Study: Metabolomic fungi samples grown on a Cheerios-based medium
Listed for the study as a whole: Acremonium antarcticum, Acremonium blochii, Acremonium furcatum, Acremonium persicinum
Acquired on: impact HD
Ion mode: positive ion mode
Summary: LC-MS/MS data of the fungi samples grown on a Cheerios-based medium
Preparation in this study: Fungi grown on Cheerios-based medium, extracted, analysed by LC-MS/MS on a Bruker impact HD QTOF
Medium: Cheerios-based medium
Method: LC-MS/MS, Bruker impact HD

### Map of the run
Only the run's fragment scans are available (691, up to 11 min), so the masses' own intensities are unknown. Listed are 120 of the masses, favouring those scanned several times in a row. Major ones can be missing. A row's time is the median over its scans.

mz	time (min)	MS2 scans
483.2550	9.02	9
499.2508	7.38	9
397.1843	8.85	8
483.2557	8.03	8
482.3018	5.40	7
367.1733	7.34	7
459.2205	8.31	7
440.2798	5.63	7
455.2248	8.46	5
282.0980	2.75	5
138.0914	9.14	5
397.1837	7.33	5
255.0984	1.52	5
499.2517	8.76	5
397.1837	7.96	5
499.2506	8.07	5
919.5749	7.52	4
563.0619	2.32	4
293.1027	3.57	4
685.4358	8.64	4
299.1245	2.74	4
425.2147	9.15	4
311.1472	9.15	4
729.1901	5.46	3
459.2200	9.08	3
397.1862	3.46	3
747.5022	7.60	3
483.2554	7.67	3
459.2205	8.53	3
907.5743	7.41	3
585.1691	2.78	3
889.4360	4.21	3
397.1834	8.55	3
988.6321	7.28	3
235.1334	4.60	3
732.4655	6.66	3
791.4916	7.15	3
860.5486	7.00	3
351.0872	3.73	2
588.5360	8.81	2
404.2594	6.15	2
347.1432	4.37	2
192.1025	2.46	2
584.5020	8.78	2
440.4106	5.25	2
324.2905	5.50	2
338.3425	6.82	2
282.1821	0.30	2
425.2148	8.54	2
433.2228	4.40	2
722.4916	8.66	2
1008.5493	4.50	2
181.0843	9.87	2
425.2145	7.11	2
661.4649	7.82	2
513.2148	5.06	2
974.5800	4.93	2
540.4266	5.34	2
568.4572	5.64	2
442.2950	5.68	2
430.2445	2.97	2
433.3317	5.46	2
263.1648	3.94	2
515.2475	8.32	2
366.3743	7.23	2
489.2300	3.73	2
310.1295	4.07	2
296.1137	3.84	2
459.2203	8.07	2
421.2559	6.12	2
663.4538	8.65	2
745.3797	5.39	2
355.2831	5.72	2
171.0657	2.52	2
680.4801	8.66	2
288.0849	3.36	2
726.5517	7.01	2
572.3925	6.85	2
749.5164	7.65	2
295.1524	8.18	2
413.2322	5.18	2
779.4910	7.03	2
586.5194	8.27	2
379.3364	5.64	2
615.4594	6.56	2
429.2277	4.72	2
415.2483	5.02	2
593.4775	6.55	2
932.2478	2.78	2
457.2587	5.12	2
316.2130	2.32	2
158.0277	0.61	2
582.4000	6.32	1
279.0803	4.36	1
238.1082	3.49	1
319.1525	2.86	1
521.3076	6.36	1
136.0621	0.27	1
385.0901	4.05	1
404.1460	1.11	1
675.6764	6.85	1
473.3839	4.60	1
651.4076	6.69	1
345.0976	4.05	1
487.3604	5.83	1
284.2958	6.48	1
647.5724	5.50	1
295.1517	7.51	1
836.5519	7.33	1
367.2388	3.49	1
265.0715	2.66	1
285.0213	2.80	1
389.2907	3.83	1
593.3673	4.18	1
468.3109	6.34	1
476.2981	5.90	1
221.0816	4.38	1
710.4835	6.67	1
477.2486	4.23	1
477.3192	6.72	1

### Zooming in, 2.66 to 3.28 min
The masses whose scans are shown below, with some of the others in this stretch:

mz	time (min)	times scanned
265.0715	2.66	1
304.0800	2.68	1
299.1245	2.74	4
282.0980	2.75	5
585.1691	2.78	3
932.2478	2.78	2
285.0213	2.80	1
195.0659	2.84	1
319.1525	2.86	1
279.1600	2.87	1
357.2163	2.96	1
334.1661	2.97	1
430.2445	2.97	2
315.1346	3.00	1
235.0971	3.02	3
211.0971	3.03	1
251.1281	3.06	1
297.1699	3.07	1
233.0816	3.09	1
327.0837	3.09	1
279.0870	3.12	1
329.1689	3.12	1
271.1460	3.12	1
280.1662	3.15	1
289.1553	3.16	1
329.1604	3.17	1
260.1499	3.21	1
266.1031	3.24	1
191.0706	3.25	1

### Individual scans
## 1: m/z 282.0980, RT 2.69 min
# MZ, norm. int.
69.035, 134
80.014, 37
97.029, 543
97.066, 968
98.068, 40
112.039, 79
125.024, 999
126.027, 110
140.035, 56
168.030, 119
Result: Best ion formula, uncertain: C13H16NO6+.
Peaks:
- 69.035: C4H5O+
- 97.029: C5H5O2+
- 97.066: C6H9O+
- 112.039: C5H6NO2+
- 125.024: C6H5O3+
- 140.035: C6H6NO3+
- 168.030: C7H6NO4+

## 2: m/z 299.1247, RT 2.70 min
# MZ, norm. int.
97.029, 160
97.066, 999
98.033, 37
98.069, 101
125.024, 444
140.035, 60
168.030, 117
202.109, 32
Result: Fragments with one fitting formula: 140.035 C6H6NO3+, 97.029 C5H5O2+. Ranked ion formulas (unconfirmed): C13H19N2O6+ 0.15. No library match.

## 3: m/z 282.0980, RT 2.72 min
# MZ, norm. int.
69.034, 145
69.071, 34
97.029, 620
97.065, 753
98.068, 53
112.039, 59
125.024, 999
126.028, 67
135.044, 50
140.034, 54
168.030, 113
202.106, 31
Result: Best ion formula, uncertain: C13H16NO6+.
Peaks:
- 69.034: C4H5O+
- 97.029: C5H5O2+
- 97.065: C6H9O+
- 112.039: C5H6NO2+
- 125.024: C6H5O3+
- 135.044: C8H7O2+
- 140.034: C6H6NO3+
- 168.030: C7H6NO4+

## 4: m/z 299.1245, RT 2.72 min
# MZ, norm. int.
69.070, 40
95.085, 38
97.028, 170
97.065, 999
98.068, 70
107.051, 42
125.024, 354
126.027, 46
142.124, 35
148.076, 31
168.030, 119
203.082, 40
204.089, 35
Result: Ranked ion formulas (unconfirmed): C13H19N2O6+ 0.26. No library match.

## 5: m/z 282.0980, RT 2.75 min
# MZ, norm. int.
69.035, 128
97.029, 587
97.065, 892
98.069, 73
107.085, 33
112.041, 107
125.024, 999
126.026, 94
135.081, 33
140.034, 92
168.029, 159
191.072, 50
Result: Best ion formula, uncertain: C13H16NO6+.
Peaks:
- 69.035: C4H5O+
- 97.029: C5H5O2+
- 97.065: C6H9O+
- 112.041: C5H6NO2+
- 125.024: C6H5O3+
- 140.034: C6H6NO3+
- 168.029: C7H6NO4+
- 191.072: C11H11O3+

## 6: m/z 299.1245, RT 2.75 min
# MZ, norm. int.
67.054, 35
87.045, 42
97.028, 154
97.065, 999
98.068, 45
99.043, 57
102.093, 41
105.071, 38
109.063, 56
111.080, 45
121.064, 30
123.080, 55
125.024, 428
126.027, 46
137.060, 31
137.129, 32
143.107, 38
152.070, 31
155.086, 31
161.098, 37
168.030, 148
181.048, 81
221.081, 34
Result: Ranked ion formulas (unconfirmed): C13H19N2O6+ 0.22. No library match.

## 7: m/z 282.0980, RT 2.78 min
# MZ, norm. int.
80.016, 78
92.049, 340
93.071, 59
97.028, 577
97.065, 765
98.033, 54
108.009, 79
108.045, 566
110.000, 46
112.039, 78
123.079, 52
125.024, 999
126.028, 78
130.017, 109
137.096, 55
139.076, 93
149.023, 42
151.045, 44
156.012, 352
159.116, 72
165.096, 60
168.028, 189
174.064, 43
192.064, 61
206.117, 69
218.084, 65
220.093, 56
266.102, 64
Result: Ranked ion formulas (unconfirmed): C13H16NO6+ 0.77. Top candidate: [M+H]+ of C13H15NO6. Assuming C13H16NO6+: fragment formulas: 149.023 C8H5O3+, 139.076 C8H11O2+, 137.096 C9H13O+, 125.024 C6H5O3+, 112.039 C5H6NO2+, 108.045 C6H6NO+, 97.065 C6H9O+, 97.028 C5H5O2+, 93.071 C7H9+, 92.049 C6H6N+. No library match.

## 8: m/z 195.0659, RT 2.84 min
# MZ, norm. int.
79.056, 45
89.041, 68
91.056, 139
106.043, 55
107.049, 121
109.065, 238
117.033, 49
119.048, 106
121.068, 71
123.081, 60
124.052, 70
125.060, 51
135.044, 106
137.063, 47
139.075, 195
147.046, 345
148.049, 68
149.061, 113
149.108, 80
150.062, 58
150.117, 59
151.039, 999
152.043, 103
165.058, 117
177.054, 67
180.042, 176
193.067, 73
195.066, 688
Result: Likely formula C10H10O4 ([M+H]+, ion C10H11O4+).
Peaks:
- 79.056: C6H7+
- 91.056: C7H7+
- 107.049: C7H7O+
- 109.065: C7H9O+
- 117.033: C8H5O+
- 119.048: C8H7O+
- 125.060: C7H9O2+
- 135.044: C8H7O2+
- 139.075: C8H11O2+
- 147.046: C9H7O2+
- 149.061: C9H9O2+
- 151.039: C8H7O3+
- 177.054: C10H9O3+
- 195.066: C10H11O4+ (precursor)

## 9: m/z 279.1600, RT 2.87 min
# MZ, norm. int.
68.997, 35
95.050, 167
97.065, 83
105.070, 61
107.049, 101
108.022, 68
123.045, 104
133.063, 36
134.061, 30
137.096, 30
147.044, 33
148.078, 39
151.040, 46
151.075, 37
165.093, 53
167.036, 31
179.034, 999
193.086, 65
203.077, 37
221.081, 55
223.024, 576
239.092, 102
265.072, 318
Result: Likely formula C16H22O4 ([M+H]+, ion C16H23O4+).
Peaks:
- 95.050: C6H7O+
- 97.065: C6H9O+
- 105.070: C8H9+
- 107.049: C7H7O+
- 151.040: C8H7O3+
- 179.034: C9H7O4+
- 193.086: C11H13O3+
- 221.081: C12H13O4+

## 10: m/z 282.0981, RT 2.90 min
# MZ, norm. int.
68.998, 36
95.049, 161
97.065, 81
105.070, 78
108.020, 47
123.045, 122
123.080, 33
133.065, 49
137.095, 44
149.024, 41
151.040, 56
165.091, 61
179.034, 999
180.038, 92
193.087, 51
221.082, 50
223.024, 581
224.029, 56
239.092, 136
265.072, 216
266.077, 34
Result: Best ion formula, uncertain: C13H16NO6+.
Peaks:
- 95.049: C6H7O+
- 97.065: C6H9O+
- 105.070: C8H9+
- 133.065: C9H9O+
- 137.095: C9H13O+
- 149.024: C8H5O3+
- 151.040: C8H7O3+
- 165.091: C10H13O2+
- 179.034: C9H7O4+
- 193.087: C11H13O3+
- 221.082: C12H13O4+
- 223.024: C10H7O6+
- 239.092: C12H15O5+
- 265.072: C13H13O6+

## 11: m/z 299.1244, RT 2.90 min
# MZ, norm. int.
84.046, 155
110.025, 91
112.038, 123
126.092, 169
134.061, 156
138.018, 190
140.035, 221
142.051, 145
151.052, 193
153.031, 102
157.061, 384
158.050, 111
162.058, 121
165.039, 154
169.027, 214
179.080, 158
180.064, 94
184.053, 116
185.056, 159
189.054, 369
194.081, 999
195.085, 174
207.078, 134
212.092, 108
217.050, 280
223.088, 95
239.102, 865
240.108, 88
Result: Fragments with one fitting formula: 140.035 C6H6NO3+, 110.025 C5H4NO2+, 84.046 C4H6NO+. Ranked ion formulas (unconfirmed): C13H19N2O6+ 0.33. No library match.

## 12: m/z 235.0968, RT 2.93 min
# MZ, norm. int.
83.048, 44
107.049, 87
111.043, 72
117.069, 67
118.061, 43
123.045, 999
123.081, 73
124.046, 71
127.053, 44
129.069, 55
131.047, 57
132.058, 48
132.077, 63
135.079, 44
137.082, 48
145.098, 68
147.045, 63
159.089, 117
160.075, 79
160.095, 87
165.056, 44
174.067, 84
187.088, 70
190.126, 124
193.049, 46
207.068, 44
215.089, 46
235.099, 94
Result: Likely formula C13H14O4 ([M+H]+, ion C13H15O4+).
Peaks:
- 83.048: C5H7O+
- 107.049: C7H7O+
- 147.045: C9H7O2+
- 165.056: C9H9O3+
- 193.049: C10H9O4+
- 235.099: C13H15O4+ (precursor)

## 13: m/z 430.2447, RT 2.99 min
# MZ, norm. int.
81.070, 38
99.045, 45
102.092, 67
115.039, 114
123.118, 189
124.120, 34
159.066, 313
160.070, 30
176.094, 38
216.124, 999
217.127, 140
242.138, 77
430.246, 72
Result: Likely COC(=O)CCC(=O)OCCN1C(C)(C)CC(OC(=O)CCC(=O)OC)CC1(C)C (C21H35NO8, [M+H]+). Likely class: Carboxylic acids and derivatives.
Peaks:
- 99.045: C5H7O2+
- 102.092: C5H12NO+
- 115.039: C5H7O3+
- 123.118: C9H15+
- 159.066: C7H11O4+
- 216.124: C10H18NO4+
- 242.138: C12H20NO4+
- 430.246: C21H36NO8+ (precursor)
Chance of each structure for C21H35NO8 [M+H]+:
- COC(=O)CCC(=O)OCCN1C(C)(C)CC(OC(=O)CCC(=O)OC)CC1(C)C 0.78
- not listed 0.22

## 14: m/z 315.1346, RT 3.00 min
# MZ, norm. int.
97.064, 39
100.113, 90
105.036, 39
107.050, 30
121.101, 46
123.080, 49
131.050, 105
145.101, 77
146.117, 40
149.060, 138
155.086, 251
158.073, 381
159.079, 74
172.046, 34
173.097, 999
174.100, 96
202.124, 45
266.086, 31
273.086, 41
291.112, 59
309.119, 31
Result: Best ion formula, uncertain: C17H19N2O4+.
Peaks:
- 121.101: C9H13+
- 131.050: C9H7O+
- 145.101: C11H13+
- 149.060: C9H9O2+
- 155.086: C12H11+
- 173.097: C12H13O+
- 202.124: C13H16NO+
- 273.086: C14H13N2O4+

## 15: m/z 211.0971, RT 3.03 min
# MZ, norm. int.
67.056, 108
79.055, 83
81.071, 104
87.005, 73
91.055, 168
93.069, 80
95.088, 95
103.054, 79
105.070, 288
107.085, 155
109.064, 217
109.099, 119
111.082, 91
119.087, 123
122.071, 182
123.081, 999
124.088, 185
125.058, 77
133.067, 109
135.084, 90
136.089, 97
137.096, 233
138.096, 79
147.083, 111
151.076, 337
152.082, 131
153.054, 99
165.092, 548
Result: Likely formula C11H14O4 ([M+H]+, ion C11H15O4+).
Peaks:
- 67.056: C5H7+
- 79.055: C6H7+
- 81.071: C6H9+
- 91.055: C7H7+
- 93.069: C7H9+
- 103.054: C8H7+
- 105.070: C8H9+
- 107.085: C8H11+
- 109.064: C7H9O+
- 111.082: C7H11O+
- 119.087: C9H11+
- 137.096: C9H13O+
- 151.076: C9H11O2+
- 153.054: C8H9O3+
- 165.092: C10H13O2+
Chance of each structure for C11H14O4 [M+H]+:
- C=C1C(C)C(C)(O)OC12OC(=O)C=C2C (in silico) 0.08
- CC1(C)C(O)=CC(=O)C2(C)OC(=O)CC12 0.06
- CC1(CC(=O)O)OC(=O)C2=C1CCCC2 0.04
- COC1=C(C)C(=O)OC1(C)C=C(C)C=O 0.03
- not listed 0.79

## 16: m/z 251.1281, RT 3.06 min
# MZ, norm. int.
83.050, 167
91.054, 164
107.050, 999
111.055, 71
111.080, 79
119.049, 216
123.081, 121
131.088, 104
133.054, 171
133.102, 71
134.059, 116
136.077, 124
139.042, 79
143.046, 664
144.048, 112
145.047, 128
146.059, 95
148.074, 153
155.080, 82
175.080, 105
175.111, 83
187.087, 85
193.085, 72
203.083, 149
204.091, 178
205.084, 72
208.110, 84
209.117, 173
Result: Ion formula C14H19O4+; adduct and structure open.
Peaks:
- 83.050: C5H7O+
- 91.054: C7H7+
- 107.050: C7H7O+
- 111.080: C7H11O+
- 119.049: C8H7O+
- 133.102: C10H13+
- 175.111: C12H15O+
- 193.085: C11H13O3+
- 209.117: C12H17O3+

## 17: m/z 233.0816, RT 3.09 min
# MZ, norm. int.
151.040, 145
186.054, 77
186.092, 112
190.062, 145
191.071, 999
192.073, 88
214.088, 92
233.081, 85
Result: Likely formula C13H12O4 ([M+H]+, ion C13H13O4+). Likely class: Benzopyrans.
Peaks:
- 151.040: C8H7O3+
- 191.071: C11H11O3+
- 233.081: C13H13O4+ (precursor)
Chance of each structure for C13H12O4 [M+H]+:
- Aloesone, CC(=O)Cc1cc(=O)c2c(C)cc(O)cc2o1 0.22
- 2-acetonyl-5-hydroxy-7-methyl chromone, CC(=O)Cc1cc(=O)c2c(O)cc(C)cc2o1 0.06
- not listed 0.72

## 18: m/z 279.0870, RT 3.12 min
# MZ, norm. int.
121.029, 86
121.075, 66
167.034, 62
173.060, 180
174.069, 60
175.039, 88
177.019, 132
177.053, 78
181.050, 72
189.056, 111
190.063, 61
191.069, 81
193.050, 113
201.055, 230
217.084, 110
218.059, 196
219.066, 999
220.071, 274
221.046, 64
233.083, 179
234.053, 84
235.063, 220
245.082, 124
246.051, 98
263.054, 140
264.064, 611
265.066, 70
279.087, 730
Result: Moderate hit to 3-(5,7-dimethoxy-4-oxochromen-2-yl)propanoic acid, COc1cc(OC)c2c(=O)cc(CCC(=O)O)oc2c1; C14H14O6 as [M+H]+. The formula is firmer than the structure.
Peaks:
- 167.034: C8H7O4+
- 175.039: C10H7O3+
- 181.050: C9H9O4+
- 189.056: C11H9O3+
- 191.069: C11H11O3+
- 193.050: C10H9O4+
- 201.055: C12H9O3+
- 219.066: C12H11O4+
- 221.046: C11H9O5+
- 233.083: C13H13O4+
- 263.054: C13H11O6+
- 279.087: C14H15O6+ (precursor)

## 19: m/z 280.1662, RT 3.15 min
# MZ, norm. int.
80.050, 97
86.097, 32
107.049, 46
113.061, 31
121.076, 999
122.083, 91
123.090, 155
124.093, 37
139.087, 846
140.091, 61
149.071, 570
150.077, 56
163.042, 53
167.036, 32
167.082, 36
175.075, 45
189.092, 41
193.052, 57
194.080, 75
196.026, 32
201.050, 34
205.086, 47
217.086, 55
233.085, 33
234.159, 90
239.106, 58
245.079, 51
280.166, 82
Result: Likely formula C14H21N3O3 ([M+H]+, ion C14H22N3O3+). Likely class: Carboxylic acids and derivatives.
Peaks:
- 80.050: C5H6N+
- 107.049: C7H7O+
- 121.076: C7H9N2+
- 122.083: C4H12NO3+
- 139.087: C7H11N2O+
- 149.071: C8H9N2O+
- 175.075: C11H11O2+
- 189.092: C12H13O2+
- 205.086: C12H13O3+
- 234.159: C13H20N3O+
- 280.166: C14H22N3O3+ (precursor)
Chance of each structure for C14H21N3O3 [M+H]+:
- Cc1nc(C)c(C(=O)NC(CC(C)C)C(=O)O)nc1C 0.06
- CCC(C)C(NC(=O)c1nc(C)c(C)nc1C)C(=O)O 0.04
- not listed 0.90

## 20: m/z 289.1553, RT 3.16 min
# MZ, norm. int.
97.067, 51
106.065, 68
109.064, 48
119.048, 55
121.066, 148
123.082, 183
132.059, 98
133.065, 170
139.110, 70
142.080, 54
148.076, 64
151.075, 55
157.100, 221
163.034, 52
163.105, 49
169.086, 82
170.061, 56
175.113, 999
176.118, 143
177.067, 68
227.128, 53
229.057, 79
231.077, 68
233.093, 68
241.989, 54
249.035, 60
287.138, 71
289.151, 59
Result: Best ion formula, uncertain: C16H21N2O3+.
Peaks:
- 106.065: C7H8N+
- 109.064: C7H9O+
- 119.048: C8H7O+
- 121.066: C8H9O+
- 133.065: C9H9O+
- 148.076: C9H10NO+
- 151.075: C9H11O2+
- 157.100: C12H13+
- 169.086: C9H13O3+
- 170.061: C11H8NO+
- 175.113: C12H15O+
- 177.067: C9H9N2O2+
- 231.077: C12H11N2O3+
- 233.093: C12H13N2O3+

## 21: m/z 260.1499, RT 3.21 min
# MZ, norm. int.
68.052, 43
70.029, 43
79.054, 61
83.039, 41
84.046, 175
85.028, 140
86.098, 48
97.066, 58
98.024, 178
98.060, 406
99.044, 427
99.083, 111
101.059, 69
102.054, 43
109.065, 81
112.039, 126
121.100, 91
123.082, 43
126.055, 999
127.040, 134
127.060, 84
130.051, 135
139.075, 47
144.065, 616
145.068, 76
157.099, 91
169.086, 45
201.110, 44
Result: Best ion formula, uncertain: C12H22NO5+. The call may need more than this one scan.
Peaks:
- 79.054: C6H7+
- 85.028: C4H5O2+
- 97.066: C6H9O+
- 99.044: C5H7O2+
- 101.059: C5H9O2+
- 109.065: C7H9O+
- 127.040: C6H7O3+
- 139.075: C8H11O2+
- 169.086: C9H13O3+

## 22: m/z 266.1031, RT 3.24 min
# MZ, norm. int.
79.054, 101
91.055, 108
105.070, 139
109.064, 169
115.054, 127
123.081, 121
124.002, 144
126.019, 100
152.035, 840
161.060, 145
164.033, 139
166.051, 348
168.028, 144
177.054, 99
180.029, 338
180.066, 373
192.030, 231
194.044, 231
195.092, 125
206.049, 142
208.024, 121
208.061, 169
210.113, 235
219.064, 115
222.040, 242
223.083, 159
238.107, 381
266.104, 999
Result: Best ion formula, uncertain: C13H16NO5+.
Peaks:
- 79.054: C6H7+
- 91.055: C7H7+
- 105.070: C8H9+
- 109.064: C7H9O+
- 115.054: C9H7+
- 126.019: C5H4NO3+
- 152.035: C7H6NO3+
- 161.060: C10H9O2+
- 166.051: C8H8NO3+
- 180.029: C8H6NO4+
- 180.066: C9H10NO3+
- 192.030: C9H6NO4+
- 194.044: C9H8NO4+
- 208.024: C9H6NO5+
- 208.061: C10H10NO4+
- 210.113: C11H16NO3+
- 222.040: C10H8NO5+
- 238.107: C12H16NO4+
- 266.104: C13H16NO5+ (precursor)

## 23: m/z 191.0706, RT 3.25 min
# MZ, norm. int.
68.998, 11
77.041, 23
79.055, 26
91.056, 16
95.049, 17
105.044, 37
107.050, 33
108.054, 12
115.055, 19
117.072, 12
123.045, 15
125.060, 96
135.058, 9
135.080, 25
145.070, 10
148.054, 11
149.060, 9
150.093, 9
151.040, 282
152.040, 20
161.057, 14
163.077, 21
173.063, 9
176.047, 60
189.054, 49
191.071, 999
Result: Likely formula C11H10O3 ([M+H]+, ion C11H11O3+).
Peaks:
- 79.055: C6H7+
- 91.056: C7H7+
- 95.049: C6H7O+
- 107.050: C7H7O+
- 115.055: C9H7+
- 117.072: C9H9+
- 125.060: C7H9O2+
- 135.080: C9H11O+
- 151.040: C8H7O3+
- 163.077: C10H11O2+
- 191.071: C11H11O3+ (precursor)
Chance of each structure for C11H10O3 [M+H]+:
- Altechromone A, Cc1cc(=O)c2c(C)cc(O)cc2o1 0.32
- 7-Hydroxy-3,5-dimethyl-1H-isochromen-1-one, Cc1cc2c(C)cc(O)cc2c(=O)o1 0.07
- 6-hydroxy-2,7-dimethylchromen-4-one, Cc1cc(=O)c2cc(O)c(C)cc2o1 0.07
- 7-hydroxy-2,8-dimethylchromen-4-one, Cc1cc(=O)c2ccc(O)c(C)c2o1 0.07
- not listed 0.47

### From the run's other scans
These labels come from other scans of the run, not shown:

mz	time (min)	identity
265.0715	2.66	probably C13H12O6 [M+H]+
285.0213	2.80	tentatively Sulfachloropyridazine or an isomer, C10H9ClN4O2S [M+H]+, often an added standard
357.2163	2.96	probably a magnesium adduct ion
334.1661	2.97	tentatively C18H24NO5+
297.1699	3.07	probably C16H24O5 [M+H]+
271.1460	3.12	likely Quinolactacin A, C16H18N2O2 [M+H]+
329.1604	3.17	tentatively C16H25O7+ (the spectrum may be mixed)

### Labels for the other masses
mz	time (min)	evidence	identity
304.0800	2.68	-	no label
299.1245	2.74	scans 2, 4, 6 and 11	no label
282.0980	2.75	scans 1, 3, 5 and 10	tentatively C13H16NO6+
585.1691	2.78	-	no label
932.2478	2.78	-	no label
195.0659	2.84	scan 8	probably C10H10O4 [M+H]+
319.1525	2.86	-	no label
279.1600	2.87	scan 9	probably C16H22O4 [M+H]+
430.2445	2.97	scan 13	likely COC(=O)CCC(=O)OCCN1C(C)(C)CC(OC(=O)CCC(=O)OC)CC1(C)C, C21H35NO8 [M+H]+, usually a lab contaminant
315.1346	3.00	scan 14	tentatively C17H19N2O4+
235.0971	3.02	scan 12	probably C13H14O4 [M+H]+
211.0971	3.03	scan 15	probably C11H14O4 [M+H]+
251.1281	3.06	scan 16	C14H19O4+
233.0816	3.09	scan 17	probably C13H12O4 [M+H]+
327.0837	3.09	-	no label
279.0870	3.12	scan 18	tentatively 3-(5,7-dimethoxy-4-oxochromen-2-yl)propanoic acid or an isomer, C14H14O6 [M+H]+
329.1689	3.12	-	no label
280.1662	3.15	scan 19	probably C14H21N3O3 [M+H]+
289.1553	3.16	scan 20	tentatively C16H21N2O3+
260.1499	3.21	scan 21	tentatively C12H22NO5+
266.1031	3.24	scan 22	tentatively C13H16NO5+
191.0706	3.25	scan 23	probably C11H10O3 [M+H]+